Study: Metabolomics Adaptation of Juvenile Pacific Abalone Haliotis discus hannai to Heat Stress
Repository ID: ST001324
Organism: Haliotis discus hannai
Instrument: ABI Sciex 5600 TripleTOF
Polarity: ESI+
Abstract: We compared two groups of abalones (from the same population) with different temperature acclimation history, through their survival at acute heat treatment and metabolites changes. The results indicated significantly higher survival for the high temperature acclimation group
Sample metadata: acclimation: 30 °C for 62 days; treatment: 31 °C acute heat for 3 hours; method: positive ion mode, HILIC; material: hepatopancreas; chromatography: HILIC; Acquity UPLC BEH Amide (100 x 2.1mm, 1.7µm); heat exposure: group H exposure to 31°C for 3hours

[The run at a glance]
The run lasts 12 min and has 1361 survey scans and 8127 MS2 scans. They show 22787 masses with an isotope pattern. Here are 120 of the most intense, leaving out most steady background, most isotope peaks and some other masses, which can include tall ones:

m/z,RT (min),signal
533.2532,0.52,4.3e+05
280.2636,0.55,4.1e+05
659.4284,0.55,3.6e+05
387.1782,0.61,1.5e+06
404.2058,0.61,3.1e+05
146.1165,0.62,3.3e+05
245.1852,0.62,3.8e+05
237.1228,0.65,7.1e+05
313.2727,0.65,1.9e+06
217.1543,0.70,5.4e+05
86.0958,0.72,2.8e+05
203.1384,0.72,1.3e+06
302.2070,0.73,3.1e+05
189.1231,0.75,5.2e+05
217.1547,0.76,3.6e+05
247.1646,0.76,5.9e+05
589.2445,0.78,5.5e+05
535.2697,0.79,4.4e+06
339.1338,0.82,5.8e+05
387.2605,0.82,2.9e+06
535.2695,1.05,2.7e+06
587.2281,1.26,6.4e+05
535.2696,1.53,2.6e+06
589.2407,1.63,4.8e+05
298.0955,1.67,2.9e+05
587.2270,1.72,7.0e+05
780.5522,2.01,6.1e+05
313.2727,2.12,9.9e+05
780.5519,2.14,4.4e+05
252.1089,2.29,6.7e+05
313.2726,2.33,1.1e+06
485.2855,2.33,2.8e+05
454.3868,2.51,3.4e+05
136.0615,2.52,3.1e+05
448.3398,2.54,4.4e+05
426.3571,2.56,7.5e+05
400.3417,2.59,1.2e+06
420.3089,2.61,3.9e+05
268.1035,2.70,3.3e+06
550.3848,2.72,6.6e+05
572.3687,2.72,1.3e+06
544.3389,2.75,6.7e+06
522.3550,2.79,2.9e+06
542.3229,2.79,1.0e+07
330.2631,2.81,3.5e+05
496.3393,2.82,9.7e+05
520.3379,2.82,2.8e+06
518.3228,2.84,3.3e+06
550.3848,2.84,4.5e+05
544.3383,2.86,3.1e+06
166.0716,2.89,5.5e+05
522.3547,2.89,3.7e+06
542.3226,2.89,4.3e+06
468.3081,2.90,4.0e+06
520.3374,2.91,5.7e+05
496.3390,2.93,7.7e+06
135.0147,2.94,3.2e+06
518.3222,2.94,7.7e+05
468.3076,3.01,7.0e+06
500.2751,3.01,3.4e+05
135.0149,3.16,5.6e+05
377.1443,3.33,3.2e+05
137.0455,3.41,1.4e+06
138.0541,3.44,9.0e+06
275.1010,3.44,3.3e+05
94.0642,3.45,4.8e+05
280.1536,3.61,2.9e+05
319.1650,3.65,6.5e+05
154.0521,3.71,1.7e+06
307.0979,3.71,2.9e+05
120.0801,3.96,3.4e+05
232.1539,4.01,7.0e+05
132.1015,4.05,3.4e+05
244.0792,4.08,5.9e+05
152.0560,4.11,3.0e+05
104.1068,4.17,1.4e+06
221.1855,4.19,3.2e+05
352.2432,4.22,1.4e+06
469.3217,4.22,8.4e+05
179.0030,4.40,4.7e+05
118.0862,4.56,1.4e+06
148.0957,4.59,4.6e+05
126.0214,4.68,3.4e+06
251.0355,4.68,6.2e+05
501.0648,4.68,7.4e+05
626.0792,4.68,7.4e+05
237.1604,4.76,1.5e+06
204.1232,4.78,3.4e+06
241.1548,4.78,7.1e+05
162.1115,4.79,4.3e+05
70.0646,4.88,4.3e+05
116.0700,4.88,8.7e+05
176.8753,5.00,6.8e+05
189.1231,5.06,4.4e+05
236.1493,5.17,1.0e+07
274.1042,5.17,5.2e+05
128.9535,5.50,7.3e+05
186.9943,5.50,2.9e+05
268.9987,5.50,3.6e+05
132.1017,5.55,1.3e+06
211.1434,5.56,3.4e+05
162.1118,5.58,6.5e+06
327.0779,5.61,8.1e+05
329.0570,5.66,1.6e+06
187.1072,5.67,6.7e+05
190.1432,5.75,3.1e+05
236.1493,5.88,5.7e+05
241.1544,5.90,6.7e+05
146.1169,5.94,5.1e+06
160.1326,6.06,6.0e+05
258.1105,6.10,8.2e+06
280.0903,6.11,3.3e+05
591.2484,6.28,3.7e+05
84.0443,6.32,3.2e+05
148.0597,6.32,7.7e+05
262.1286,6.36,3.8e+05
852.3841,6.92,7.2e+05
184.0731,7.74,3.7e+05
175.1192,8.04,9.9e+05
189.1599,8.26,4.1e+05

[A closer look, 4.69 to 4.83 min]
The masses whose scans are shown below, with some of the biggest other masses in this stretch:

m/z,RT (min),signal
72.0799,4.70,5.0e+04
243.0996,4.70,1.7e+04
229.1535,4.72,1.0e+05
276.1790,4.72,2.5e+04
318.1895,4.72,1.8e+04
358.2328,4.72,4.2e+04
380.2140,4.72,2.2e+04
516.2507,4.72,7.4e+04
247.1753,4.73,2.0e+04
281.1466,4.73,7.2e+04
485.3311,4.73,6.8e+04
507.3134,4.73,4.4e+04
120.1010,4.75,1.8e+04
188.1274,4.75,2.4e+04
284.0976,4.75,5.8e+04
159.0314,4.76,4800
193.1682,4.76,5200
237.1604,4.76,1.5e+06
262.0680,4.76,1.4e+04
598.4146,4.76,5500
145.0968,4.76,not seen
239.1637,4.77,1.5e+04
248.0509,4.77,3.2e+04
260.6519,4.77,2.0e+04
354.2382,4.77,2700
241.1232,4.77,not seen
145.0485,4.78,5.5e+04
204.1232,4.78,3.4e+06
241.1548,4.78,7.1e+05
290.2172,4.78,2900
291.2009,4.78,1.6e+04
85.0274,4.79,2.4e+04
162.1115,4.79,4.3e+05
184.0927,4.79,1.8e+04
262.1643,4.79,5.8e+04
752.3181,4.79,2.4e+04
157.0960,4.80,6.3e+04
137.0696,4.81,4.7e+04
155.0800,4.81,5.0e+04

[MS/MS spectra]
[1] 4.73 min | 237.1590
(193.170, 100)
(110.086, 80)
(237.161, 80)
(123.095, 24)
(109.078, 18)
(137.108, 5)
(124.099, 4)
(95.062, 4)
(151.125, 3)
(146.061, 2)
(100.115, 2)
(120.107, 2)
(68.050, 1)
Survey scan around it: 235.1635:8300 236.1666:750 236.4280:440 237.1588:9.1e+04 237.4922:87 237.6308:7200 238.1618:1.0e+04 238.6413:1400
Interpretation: Ion formula C13H21N2O2+; adduct and structure open.
Peaks:
  109.078: C6H9N2+
  137.108: C8H13N2+
  193.170: C12H21N2+ loss of CO2
  237.161: precursor

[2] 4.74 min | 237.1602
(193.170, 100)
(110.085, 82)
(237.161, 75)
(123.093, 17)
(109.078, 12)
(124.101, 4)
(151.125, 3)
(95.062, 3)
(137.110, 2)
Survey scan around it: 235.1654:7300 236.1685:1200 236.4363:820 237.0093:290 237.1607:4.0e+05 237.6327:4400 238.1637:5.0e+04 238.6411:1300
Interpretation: Ion formula C13H21N2O2+; adduct and structure open.
Peaks:
  109.078: C6H9N2+
  123.093: C7H11N2+
  193.170: C12H21N2+ loss of CO2
  237.161: precursor

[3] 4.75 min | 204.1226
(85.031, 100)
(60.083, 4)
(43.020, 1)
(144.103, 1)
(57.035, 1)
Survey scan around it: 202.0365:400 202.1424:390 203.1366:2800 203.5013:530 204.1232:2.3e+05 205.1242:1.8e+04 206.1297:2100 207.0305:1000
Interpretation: Best ion formula, uncertain: C9H18NO4+. This spectrum alone may not be enough to confirm it. Some main peaks are unassigned, so the spectrum may be mixed.

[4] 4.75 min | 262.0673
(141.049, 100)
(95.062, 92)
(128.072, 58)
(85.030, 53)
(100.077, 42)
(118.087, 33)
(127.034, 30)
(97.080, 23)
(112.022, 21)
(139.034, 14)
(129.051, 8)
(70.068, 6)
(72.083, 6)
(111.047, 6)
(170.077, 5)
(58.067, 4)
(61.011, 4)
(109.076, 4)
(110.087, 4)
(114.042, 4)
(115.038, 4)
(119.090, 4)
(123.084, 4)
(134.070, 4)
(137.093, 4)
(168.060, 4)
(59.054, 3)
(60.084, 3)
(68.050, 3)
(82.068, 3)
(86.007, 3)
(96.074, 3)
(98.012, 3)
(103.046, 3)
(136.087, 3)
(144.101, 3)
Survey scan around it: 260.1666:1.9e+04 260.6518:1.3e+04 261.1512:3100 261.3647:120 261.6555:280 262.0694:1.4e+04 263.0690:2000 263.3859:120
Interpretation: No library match. Tentative formulas, best first: C9H16N3O2S2+, score 0.43. Low-mass fragments fit 118.087 C5H12NO2+, 95.062 C5H7N2+.

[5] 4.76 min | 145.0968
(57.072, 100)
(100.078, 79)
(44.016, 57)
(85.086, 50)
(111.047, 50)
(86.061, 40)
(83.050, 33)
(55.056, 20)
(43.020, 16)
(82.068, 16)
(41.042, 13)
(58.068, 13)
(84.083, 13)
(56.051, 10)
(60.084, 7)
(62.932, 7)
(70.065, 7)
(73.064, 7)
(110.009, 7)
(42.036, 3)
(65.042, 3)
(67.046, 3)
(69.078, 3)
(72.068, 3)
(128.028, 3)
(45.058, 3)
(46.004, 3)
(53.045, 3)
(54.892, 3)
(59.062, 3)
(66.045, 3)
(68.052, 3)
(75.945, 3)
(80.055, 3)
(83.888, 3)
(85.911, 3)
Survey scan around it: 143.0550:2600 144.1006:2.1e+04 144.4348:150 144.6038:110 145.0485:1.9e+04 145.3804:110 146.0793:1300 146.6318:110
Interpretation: Ion formula C6H13N2O2+; adduct and structure open. Some main peaks are unassigned, so the spectrum may be mixed.

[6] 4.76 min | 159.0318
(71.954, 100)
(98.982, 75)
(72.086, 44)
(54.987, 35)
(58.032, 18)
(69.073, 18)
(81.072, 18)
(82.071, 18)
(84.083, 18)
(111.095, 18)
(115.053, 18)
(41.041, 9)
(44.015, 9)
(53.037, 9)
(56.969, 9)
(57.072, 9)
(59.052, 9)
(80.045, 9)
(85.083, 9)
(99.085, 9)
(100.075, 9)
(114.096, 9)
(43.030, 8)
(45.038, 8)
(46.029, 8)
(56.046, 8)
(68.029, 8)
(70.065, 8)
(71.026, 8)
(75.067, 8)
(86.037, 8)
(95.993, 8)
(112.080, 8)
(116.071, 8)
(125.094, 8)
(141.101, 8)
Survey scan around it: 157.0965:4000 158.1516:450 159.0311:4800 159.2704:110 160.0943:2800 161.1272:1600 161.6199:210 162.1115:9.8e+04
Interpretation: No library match. Formula: undetermined. Low-mass fragments fit 70.065 C4H8N+.

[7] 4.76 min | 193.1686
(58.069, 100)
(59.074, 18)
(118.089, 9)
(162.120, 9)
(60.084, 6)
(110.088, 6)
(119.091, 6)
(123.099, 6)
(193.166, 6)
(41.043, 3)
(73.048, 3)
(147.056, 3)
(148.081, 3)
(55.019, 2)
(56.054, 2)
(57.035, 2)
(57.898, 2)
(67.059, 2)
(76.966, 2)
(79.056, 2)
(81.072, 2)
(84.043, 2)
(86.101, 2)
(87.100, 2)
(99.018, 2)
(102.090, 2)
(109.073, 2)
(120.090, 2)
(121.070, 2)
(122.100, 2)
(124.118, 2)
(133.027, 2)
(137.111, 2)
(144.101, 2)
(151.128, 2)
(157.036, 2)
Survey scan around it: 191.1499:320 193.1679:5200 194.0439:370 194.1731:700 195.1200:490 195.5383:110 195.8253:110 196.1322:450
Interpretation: Best ion formula, uncertain: C12H21N2+. Some main peaks are unassigned, so the spectrum may be mixed.

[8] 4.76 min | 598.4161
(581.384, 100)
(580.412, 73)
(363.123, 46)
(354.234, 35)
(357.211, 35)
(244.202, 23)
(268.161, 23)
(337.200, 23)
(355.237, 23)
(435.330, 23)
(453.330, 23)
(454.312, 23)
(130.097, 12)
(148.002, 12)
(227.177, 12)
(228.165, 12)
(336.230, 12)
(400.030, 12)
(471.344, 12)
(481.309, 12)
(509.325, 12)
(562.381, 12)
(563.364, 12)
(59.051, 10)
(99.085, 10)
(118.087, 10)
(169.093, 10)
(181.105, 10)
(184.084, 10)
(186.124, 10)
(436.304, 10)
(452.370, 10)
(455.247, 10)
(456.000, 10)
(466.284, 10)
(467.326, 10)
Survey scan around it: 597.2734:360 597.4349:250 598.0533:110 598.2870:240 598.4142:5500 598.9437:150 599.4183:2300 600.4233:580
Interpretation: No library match. Formula: undetermined. Neutral losses: H2O to 580.412. Low-mass fragments fit 118.087 C5H12NO2+, 59.051 C3H7O+.

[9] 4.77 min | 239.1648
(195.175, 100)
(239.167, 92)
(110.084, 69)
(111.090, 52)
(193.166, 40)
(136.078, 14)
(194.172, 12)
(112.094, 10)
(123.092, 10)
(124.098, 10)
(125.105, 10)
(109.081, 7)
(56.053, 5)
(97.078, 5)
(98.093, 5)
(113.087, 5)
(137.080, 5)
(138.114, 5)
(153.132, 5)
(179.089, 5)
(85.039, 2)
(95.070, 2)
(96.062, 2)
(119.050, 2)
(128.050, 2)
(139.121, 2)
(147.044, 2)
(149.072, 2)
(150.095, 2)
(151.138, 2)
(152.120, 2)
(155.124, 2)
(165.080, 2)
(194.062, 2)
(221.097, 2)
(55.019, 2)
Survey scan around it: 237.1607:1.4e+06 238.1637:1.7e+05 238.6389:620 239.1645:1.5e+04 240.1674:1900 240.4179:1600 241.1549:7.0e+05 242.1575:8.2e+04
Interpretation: Best ion formula, uncertain: C13H21N2O2+. The selected precursor is its M+2 isotope peak.

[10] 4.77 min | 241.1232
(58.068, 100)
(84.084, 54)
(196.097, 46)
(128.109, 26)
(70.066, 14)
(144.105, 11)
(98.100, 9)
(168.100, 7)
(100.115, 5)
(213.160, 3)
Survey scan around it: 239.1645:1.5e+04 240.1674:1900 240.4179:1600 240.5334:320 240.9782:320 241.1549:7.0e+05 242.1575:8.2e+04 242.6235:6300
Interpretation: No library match. Formula: undetermined. Low-mass fragments fit 144.105 C7H14NO2+, 70.066 C4H8N+.

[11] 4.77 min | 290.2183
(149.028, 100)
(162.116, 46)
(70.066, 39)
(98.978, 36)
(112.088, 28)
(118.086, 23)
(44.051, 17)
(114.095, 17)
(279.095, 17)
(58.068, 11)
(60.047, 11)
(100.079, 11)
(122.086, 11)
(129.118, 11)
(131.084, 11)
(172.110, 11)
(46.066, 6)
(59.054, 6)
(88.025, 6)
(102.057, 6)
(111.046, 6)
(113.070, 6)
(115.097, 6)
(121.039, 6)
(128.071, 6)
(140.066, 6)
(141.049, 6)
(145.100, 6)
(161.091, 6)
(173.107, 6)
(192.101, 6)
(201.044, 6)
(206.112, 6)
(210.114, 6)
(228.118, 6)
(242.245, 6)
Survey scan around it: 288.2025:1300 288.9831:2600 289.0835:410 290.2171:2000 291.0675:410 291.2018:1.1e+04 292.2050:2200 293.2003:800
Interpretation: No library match. Formula: undetermined. Low-mass fragments fit 102.057 C4H8NO2+, 70.066 C4H8N+, 46.066 C2H8N+, 44.051 C2H6N+. Possible markers: 70.066 (proline immonium).

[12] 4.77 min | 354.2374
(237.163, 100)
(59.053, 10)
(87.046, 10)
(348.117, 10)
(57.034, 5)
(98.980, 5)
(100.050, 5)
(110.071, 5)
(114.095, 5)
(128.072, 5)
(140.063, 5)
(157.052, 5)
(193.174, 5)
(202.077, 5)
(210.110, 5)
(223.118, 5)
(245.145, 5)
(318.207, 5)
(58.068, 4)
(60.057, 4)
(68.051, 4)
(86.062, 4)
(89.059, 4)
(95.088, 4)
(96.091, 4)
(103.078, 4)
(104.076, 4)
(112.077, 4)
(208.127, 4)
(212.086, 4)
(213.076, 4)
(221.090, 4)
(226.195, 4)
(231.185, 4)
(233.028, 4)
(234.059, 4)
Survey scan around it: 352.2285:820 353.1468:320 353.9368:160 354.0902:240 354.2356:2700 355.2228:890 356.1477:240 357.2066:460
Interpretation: Ion formula C18H32N3O4+; adduct and structure open. Another ion of the same compound would help confirm this.
Peaks:
  57.034: C3H5O+
  68.051: C4H6N+
  86.062: C4H8NO+
  100.050: C3H6N3O+
  103.078: C5H11O2+
  110.071: C5H8N3+
  112.077: C6H10NO+
  128.072: C6H10NO2+
  157.052: C7H9O4+
  237.163: C13H21N2O2+

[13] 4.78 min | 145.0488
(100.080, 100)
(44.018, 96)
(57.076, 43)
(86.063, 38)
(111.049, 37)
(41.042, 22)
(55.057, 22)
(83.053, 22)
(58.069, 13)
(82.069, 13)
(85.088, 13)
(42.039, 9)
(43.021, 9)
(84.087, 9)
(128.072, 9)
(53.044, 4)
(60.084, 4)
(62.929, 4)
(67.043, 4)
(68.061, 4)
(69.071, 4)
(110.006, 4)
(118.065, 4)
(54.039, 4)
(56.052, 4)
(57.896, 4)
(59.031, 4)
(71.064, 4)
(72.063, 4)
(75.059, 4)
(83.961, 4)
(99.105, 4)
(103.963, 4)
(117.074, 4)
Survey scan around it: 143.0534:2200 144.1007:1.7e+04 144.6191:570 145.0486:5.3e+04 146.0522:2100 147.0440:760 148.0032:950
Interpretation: Best ion formula, uncertain: C6H9O4+. This spectrum alone may not be enough to confirm it. Some main peaks are unassigned, so the spectrum may be mixed.

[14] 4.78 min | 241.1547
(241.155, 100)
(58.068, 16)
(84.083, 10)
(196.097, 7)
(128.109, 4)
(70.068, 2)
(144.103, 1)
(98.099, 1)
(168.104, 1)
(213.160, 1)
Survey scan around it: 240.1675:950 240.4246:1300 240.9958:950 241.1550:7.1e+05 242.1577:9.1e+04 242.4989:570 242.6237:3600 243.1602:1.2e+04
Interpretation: Ion formula C12H21N2O3+; adduct and structure open. Likely class: Carboxylic acids and derivatives.
Peaks:
  84.083: C5H10N+
  98.099: C6H12N+
  128.109: C7H14NO+
  144.103: C7H14NO2+ loss of C5H7NO
  168.104: C9H14NO2+ loss of C3H7NO
  196.097: C10H14NO3+ loss of C2H7N
  241.155: precursor

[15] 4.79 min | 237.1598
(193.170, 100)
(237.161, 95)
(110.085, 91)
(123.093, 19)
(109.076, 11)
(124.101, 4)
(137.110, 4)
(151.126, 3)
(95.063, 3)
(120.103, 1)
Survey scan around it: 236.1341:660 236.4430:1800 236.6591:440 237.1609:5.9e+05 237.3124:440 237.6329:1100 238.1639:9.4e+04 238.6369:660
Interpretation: Ion formula C13H21N2O2+; adduct and structure open.
Peaks:
  109.076: C6H9N2+
  123.093: C7H11N2+
  193.170: C12H21N2+ loss of CO2
  237.161: precursor

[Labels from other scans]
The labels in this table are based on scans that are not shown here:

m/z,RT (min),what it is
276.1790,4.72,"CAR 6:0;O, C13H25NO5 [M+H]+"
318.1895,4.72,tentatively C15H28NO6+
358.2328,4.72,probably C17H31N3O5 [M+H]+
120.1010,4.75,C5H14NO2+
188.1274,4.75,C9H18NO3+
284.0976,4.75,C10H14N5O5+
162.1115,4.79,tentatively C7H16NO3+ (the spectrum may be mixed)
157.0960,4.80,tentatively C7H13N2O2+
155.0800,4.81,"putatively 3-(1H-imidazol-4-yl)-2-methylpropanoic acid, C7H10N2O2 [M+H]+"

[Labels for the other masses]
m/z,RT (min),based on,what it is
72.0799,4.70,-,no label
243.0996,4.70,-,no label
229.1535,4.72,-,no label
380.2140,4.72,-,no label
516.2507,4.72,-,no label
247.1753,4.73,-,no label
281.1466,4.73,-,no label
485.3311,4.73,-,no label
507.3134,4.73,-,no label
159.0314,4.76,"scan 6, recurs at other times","no label (perhaps background, or a peak's tail)"
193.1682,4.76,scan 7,tentatively C12H21N2+ (the spectrum may be mixed)
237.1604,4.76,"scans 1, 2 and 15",C13H21N2O2+
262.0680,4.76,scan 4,no label
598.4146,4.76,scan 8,no label
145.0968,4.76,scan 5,"probably C6H13N2O2+ (the spectrum may be mixed) (not in the survey scan, so doubtful)"
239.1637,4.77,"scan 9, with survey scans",probably an isotope peak of 237.1604
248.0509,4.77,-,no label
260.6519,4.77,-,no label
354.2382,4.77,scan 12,probably C18H32N3O4+
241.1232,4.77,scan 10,no label
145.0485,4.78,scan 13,tentatively C6H9O4+ (the spectrum may be mixed)
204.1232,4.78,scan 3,tentatively C9H18NO4+ (the spectrum may be mixed)
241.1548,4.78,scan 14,C12H21N2O3+
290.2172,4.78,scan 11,no label
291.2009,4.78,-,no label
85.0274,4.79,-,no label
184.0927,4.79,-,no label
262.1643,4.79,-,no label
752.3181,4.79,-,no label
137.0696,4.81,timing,probably [M+H-H2O]+ of the molecule that gives 155.0800 (putatively 3-(1H-imidazol-4-yl)-2-methylpropanoic acid)

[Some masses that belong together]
- At 4.81 min, 2 masses probably come from one molecule, putatively 3-(1H-imidazol-4-yl)-2-methylpropanoic acid (C7H10N2O2): 155.0800 [M+H]+ and 137.0696 [M+H-H2O]+.